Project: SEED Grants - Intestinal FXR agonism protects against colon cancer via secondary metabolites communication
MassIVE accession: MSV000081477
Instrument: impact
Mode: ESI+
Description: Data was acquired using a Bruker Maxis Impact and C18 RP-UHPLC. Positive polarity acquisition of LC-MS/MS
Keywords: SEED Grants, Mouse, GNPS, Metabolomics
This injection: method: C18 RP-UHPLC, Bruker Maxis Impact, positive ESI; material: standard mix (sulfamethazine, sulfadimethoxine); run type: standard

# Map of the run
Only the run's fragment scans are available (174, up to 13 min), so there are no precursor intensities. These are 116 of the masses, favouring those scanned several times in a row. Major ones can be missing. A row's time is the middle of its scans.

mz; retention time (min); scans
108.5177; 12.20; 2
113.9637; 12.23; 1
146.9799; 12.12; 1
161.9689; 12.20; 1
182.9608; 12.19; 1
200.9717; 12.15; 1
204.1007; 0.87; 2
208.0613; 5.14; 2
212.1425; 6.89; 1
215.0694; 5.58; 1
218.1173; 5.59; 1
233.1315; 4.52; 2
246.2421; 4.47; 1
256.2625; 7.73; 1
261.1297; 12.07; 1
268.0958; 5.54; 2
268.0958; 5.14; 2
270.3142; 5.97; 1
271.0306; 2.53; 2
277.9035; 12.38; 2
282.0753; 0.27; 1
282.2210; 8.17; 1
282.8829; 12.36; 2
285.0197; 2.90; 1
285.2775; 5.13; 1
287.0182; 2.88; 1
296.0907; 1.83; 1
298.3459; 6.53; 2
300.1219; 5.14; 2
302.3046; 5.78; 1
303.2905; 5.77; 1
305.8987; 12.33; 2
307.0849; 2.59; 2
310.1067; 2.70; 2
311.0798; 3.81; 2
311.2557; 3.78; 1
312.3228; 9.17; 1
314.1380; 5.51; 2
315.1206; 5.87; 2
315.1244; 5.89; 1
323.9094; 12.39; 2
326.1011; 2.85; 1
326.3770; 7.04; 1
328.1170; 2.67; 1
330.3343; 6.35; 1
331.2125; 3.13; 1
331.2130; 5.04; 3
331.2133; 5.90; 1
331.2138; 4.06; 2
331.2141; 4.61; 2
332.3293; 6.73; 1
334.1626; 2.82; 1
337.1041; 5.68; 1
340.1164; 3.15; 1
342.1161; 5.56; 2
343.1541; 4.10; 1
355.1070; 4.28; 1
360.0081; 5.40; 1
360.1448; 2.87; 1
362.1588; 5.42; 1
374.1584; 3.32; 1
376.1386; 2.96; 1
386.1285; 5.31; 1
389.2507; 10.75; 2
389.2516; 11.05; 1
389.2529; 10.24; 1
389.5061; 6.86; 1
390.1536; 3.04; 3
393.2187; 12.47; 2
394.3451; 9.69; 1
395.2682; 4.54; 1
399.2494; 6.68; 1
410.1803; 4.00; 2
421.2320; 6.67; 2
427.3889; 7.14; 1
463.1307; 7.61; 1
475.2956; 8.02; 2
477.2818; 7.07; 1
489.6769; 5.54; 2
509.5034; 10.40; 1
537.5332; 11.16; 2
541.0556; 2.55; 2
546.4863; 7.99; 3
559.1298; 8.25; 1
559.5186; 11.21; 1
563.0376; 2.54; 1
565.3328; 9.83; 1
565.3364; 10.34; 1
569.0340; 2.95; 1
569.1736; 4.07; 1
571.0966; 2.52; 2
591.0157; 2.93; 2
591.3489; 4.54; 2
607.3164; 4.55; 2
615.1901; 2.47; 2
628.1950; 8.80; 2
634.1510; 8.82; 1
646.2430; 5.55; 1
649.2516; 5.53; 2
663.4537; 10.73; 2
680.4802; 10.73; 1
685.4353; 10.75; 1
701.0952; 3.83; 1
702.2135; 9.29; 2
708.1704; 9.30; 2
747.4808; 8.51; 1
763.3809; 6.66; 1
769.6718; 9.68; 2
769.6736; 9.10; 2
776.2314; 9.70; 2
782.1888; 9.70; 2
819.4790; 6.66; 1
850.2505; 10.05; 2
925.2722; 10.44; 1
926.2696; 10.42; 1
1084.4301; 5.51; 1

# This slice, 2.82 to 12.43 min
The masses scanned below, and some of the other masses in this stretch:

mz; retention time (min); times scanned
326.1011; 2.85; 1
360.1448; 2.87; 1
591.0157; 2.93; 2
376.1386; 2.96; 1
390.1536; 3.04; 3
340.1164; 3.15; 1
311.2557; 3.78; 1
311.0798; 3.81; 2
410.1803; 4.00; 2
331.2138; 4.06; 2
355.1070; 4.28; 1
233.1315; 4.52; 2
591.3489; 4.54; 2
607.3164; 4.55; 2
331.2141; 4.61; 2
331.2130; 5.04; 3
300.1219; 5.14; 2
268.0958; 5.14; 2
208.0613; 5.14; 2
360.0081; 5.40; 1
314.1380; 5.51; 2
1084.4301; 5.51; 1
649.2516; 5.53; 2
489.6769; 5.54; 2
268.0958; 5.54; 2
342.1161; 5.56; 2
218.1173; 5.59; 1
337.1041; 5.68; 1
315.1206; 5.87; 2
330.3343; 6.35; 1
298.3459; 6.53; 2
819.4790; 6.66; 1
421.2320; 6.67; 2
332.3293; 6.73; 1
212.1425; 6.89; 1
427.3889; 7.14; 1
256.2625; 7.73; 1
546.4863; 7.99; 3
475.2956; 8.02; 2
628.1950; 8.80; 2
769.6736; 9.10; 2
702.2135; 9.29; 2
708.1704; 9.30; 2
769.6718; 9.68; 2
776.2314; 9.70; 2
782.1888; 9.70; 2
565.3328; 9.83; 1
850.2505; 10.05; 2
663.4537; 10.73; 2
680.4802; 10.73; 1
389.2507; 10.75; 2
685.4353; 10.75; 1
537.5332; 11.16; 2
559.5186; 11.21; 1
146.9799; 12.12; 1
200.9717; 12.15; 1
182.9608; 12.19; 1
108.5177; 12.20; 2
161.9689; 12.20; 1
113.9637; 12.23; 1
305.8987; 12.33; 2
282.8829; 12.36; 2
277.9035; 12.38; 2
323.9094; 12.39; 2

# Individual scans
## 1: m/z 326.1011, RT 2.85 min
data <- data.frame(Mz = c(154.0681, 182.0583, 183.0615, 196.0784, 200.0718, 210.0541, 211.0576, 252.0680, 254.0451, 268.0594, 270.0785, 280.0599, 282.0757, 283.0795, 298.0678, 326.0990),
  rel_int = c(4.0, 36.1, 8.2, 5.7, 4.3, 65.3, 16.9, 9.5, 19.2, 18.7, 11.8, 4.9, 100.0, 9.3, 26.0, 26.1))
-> Candidate ion formulas, none certain: C10H20N3O7S+, score 0.08. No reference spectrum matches.

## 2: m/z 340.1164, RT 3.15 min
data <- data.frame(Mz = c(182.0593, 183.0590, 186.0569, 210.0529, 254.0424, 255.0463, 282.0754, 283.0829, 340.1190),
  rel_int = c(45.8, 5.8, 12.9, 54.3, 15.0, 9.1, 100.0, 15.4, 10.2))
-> Ion formula probably C19H18NO5+. Confidence 0.73.
Peaks: 340.1190 = precursor; 283.0829 = C16H13NO4+•; 282.0754 = C16H12NO4+ (loss of C3H6O); 210.0529 = C10H10O5+•; 182.0593 = C12H8NO+ (loss of C7H10O4)

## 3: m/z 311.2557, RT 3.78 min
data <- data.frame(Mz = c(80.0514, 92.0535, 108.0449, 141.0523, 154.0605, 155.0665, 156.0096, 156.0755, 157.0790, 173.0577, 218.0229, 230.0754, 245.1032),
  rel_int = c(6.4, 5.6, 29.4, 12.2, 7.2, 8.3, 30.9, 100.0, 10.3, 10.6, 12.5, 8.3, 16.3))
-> By mass alone: 108.0449 C6H6NO+. No formula scored well. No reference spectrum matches.

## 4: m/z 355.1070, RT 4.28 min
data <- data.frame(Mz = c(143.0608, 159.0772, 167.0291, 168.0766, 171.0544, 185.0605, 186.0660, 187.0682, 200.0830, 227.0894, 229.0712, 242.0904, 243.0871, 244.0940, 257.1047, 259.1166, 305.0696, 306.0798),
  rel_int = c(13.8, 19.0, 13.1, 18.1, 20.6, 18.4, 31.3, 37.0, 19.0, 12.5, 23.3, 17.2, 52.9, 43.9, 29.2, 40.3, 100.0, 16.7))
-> No formula scored well. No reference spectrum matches.

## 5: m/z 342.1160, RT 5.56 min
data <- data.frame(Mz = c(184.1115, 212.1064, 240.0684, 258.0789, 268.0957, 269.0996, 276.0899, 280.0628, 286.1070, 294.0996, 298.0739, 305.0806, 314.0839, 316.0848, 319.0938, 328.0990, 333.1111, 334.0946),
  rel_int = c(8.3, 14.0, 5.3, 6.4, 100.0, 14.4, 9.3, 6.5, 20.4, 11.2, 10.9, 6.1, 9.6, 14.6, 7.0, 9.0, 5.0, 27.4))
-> Candidate ion formulas, none certain: C19H20NO3S+, score 0.10. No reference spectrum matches.

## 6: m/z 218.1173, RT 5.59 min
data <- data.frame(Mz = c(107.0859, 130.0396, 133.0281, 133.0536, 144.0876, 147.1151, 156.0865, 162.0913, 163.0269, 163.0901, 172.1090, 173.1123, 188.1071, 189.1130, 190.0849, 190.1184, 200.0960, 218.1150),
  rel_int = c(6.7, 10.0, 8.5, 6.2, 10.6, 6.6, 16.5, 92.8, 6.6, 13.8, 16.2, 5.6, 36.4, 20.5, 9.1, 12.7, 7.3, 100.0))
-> Mass differences fit CH2O to 188.1071. By mass alone: 107.0859 C8H11+. Candidate ion formulas, none certain: C13H16NO2+, score 0.47. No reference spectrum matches.

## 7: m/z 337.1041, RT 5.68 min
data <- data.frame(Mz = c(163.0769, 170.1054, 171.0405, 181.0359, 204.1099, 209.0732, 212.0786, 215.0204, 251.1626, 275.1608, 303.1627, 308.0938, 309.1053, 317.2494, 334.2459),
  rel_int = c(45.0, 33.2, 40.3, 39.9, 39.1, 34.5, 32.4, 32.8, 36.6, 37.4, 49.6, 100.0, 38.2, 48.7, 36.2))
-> Ion formula probably C18H18NaO5+. Possibly formed in the source.

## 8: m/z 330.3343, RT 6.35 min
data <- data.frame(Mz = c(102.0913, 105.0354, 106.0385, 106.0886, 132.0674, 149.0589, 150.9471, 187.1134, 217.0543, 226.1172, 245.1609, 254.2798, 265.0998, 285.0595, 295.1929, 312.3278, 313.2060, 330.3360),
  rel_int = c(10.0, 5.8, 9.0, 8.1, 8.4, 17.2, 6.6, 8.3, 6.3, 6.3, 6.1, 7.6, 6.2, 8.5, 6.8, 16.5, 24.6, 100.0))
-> Ion formula C20H44NO2+; adduct and structure open. A better scan would help confirm this.

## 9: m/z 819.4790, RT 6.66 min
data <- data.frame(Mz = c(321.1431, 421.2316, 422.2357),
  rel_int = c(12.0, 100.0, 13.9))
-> Ion formula probably C36H78NaO14P2+. Confidence 0.82.
Peaks: 421.2316 = C18H39NaO7P+; 321.1431 = C12H27NaO6P+

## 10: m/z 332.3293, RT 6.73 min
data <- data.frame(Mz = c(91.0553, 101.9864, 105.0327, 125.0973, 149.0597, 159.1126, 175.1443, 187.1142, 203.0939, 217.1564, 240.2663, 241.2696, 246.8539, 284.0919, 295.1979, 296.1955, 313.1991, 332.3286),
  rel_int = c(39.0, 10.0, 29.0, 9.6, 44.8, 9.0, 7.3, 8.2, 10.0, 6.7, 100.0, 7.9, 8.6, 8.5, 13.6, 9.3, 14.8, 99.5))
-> Ion formula C23H42N+; adduct and structure open. A better scan would help confirm this.

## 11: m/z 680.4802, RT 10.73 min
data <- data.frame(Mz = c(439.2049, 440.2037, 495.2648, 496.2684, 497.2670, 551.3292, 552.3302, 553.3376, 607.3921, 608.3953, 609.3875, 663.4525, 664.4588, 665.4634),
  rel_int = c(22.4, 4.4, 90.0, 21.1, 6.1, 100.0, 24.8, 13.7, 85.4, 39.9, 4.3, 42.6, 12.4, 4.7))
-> [M+NH4]+ of C42H63O4P, probably Tris(2,4-di-tert-butylphenyl)phosphate, CC(C)(C)c1ccc(OP(=O)(Oc2ccc(C(C)(C)C)cc2C(C)(C)C)Oc2ccc(C(C)(C)C)cc2C(C)(C)C)c(C(C)(C)C)c1. Confidence 0.80. Class: Organic phosphoric acids and derivatives.
Structure candidates for C42H63O4P [M+NH4]+, most likely first: Tris(2,4-di-tert-butylphenyl)phosphate, CC(C)(C)c1ccc(OP(=O)(Oc2ccc(C(C)(C)C)cc2C(C)(C)C)Oc2ccc(C(C)(C)C)cc2C(C)(C)C)c(C(C)(C)C)c1: 80%; not listed: 20%
Peaks: 663.4525 = C42H64O4P+ (loss of NH3); 607.3921 = C38H56O4P+ (loss of C4H11N); 551.3292 = C34H48O4P+ (loss of C8H19N); 495.2648 = C30H40O4P+ (loss of C12H27N); 439.2049 = C26H32O4P+

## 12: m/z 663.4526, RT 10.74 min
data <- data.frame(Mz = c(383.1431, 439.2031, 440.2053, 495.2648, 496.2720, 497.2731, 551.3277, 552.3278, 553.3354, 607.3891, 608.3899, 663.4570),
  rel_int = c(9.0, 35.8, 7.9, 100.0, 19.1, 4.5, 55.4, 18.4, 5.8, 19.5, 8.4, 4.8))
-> Elutes with scan 11, and the two masses fit one molecule, C42H63O4P, as [M+NH4]+ there and [M+H]+ here. Neutral formula C42H63O4P ([M+H]+); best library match Tris(2,4-di-tert-butylphenyl)phosphate, SMILES CC(C)(C)c1ccc(OP(=O)(Oc2ccc(C(C)(C)C)cc2C(C)(C)C)Oc2ccc(C(C)(C)C)cc2C(C)(C)C)c(C(C)(C)C)c1. Class: Organic acids and derivatives / Organic phosphoric acids and derivatives.
Peaks: 663.4570 = precursor; 607.3891 = C38H56O4P+ (loss of C4H8); 551.3277 = C34H48O4P+ (loss of C8H16); 496.2720 = C30H41O4P+•; 495.2648 = C30H40O4P+ (loss of C12H24); 439.2031 = C26H32O4P+

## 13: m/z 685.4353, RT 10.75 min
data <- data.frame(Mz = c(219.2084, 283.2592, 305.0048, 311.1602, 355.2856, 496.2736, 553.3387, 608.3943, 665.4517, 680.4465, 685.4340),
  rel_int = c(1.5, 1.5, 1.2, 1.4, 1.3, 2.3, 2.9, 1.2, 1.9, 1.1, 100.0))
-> Elutes with scan 11, and the two masses fit one molecule, C42H63O4P, as [M+NH4]+ there and [M+Na]+ here. The ion is then C42H63NaO4P+.

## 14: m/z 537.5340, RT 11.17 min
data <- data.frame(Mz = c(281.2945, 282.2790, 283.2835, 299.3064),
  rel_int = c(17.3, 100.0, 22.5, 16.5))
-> [M+H]+ of C34H68N2O2; a weak lead is N-[2-(hexadecanoylamino)ethyl]hexadecanamide, CCCCCCCCCCCCCCCC(=O)NCCNC(=O)CCCCCCCCCCCCCCC or something close to it. Confidence 0.68. Class: Fatty Acyls.
Peaks: 299.3064 = C18H39N2O+; 282.2790 = C18H36NO+; 281.2945 = C18H37N2+

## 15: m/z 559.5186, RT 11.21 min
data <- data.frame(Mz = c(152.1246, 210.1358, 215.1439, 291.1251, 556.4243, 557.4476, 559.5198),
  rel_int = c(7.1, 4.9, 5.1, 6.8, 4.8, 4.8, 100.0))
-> Ion formula C34H68N2NaO2+; adduct and structure open. Another ion of the same compound would help confirm this.

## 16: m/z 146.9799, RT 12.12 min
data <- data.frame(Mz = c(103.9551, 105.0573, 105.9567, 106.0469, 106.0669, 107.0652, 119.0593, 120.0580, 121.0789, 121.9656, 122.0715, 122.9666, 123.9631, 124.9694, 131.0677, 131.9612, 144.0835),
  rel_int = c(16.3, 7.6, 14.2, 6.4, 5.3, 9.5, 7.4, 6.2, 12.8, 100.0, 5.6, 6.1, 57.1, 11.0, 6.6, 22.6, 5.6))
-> Likely inorganic or metal-containing ion. Confidence 0.80.

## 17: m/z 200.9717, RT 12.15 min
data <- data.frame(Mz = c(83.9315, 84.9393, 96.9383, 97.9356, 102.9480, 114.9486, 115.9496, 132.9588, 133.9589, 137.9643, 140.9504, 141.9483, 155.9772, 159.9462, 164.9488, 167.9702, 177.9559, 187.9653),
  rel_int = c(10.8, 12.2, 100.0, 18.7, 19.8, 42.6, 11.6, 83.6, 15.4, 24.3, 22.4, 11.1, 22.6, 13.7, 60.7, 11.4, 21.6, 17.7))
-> Likely inorganic or metal-containing ion. A better scan would help confirm this. Confidence 0.78.

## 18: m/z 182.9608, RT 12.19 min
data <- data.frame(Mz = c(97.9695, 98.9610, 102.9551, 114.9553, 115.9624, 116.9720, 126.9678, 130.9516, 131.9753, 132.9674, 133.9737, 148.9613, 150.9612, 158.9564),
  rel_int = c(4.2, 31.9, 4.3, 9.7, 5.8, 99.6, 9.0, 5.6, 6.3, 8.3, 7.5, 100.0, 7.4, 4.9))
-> Likely inorganic or metal-containing ion. Confidence 0.80.

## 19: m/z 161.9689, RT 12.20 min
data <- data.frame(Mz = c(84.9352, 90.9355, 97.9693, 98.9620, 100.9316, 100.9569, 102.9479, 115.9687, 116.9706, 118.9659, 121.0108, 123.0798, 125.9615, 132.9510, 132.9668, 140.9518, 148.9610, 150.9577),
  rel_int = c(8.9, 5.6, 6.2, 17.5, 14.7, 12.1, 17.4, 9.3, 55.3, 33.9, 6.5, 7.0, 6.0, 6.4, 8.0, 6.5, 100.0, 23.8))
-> Likely inorganic or metal-containing ion. Confidence 0.80.

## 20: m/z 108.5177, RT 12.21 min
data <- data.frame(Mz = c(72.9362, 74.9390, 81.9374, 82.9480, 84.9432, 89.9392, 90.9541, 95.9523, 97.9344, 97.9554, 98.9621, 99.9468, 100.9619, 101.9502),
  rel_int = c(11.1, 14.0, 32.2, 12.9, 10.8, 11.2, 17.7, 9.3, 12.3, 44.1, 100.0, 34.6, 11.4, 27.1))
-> Likely inorganic or metal-containing ion. Confidence 0.80.

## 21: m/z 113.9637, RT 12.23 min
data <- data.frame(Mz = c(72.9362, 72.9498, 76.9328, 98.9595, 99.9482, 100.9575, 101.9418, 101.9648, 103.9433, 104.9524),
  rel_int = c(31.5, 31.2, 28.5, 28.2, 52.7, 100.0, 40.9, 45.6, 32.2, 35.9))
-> Likely inorganic or metal-containing ion. Confidence 0.65.

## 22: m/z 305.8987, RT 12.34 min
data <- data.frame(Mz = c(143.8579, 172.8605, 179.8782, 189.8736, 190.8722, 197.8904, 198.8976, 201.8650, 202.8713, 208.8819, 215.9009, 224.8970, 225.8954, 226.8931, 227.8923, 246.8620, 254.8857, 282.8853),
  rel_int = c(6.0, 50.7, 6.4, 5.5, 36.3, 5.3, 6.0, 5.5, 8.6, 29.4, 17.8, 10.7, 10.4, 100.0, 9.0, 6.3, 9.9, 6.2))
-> Likely inorganic or metal-containing ion. Confidence 0.80.

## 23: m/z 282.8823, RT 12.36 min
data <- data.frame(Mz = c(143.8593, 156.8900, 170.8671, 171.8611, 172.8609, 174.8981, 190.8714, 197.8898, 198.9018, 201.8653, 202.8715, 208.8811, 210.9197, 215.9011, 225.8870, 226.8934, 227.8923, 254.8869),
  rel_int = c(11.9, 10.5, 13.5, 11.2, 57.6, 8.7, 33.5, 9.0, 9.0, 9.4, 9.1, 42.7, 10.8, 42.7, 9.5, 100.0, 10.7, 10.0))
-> Likely inorganic or metal-containing ion. Confidence 0.80.

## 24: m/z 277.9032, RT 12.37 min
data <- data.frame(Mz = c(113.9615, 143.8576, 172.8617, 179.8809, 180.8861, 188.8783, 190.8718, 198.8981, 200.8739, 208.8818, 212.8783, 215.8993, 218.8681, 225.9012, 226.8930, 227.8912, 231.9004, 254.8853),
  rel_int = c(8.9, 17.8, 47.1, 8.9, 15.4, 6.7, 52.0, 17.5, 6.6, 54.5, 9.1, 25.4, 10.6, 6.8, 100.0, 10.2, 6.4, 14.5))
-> Likely inorganic or metal-containing ion. Confidence 0.80.

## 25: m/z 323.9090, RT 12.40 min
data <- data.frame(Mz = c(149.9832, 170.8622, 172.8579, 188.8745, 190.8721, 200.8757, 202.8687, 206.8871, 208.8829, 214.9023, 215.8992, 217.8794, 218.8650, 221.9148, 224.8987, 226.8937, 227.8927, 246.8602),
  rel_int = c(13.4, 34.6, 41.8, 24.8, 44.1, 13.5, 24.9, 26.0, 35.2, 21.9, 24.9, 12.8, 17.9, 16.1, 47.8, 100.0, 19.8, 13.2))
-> Likely inorganic or metal-containing ion. Confidence 0.65.

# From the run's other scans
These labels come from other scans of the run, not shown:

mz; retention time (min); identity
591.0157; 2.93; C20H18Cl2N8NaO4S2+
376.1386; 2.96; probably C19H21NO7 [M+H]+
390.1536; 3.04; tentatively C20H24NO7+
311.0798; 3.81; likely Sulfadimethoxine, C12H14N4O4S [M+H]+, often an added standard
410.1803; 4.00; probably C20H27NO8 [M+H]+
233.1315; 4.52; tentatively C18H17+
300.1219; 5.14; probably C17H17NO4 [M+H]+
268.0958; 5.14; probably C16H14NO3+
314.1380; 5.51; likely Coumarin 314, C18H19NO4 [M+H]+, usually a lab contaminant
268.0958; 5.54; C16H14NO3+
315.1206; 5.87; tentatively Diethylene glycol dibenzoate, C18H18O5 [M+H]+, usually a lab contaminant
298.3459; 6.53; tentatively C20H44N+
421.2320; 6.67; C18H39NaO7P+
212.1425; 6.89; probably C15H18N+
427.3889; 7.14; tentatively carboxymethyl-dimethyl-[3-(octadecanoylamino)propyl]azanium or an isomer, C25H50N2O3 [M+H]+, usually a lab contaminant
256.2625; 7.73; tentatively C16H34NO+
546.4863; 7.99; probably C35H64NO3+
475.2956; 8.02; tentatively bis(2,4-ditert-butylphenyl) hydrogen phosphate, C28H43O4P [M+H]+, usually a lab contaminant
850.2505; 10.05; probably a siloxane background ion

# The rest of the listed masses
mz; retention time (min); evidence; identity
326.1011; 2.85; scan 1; no label
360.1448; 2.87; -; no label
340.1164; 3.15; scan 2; tentatively C19H18NO5+
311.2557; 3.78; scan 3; no label
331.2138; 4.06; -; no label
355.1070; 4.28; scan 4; no label
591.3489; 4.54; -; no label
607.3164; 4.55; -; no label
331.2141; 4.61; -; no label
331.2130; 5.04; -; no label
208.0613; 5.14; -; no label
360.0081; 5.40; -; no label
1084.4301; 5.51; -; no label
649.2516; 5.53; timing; probably [2M+Na]+ of the molecule that gives 314.1380 (likely Coumarin 314), usually a lab contaminant
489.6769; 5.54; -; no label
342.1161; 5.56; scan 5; no label
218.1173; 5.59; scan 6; no label
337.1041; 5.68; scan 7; tentatively C18H18NaO5+
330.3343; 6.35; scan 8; probably C20H44NO2+
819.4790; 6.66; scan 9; tentatively C36H78NaO14P2+
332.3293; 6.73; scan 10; probably C23H42N+
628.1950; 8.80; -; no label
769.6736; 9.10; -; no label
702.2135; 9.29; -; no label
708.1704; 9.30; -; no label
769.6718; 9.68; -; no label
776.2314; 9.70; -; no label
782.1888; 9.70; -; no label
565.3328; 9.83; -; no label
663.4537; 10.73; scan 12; putatively Tris(2,4-di-tert-butylphenyl)phosphate, C42H63O4P [M+H]+, usually a lab contaminant
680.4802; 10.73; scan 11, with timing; probably [M+NH4]+ of the molecule that gives 663.4537 (putatively Tris(2,4-di-tert-butylphenyl)phosphate), usually a lab contaminant
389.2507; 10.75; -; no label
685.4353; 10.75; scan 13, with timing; probably [M+Na]+ of the molecule that gives 663.4537 (putatively Tris(2,4-di-tert-butylphenyl)phosphate), usually a lab contaminant
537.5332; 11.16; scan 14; tentatively N-[2-(hexadecanoylamino)ethyl]hexadecanamide or an isomer, C34H68N2O2 [M+H]+, usually a lab contaminant
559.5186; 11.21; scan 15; probably C34H68N2NaO2+
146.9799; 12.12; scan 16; probably an inorganic or metal-containing ion
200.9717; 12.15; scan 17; probably an inorganic or metal-containing ion
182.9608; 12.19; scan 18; probably an inorganic or metal-containing ion
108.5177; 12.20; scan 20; probably an inorganic or metal-containing ion
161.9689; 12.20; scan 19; probably an inorganic or metal-containing ion
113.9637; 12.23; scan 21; probably an inorganic or metal-containing ion
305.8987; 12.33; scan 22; probably an inorganic or metal-containing ion
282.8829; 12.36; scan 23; probably an inorganic or metal-containing ion
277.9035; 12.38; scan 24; probably an inorganic or metal-containing ion
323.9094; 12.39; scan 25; probably an inorganic or metal-containing ion

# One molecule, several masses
- At 5.51 min, 2 masses probably come from one molecule, likely Coumarin 314 (C18H19NO4), usually a lab contaminant: 314.1380 [M+H]+ and 649.2516 [2M+Na]+.
- At 10.73 min, 3 masses probably come from one molecule, putatively Tris(2,4-di-tert-butylphenyl)phosphate (C42H63O4P), usually a lab contaminant: 663.4537 [M+H]+, 685.4353 [M+Na]+ and 680.4802 [M+NH4]+.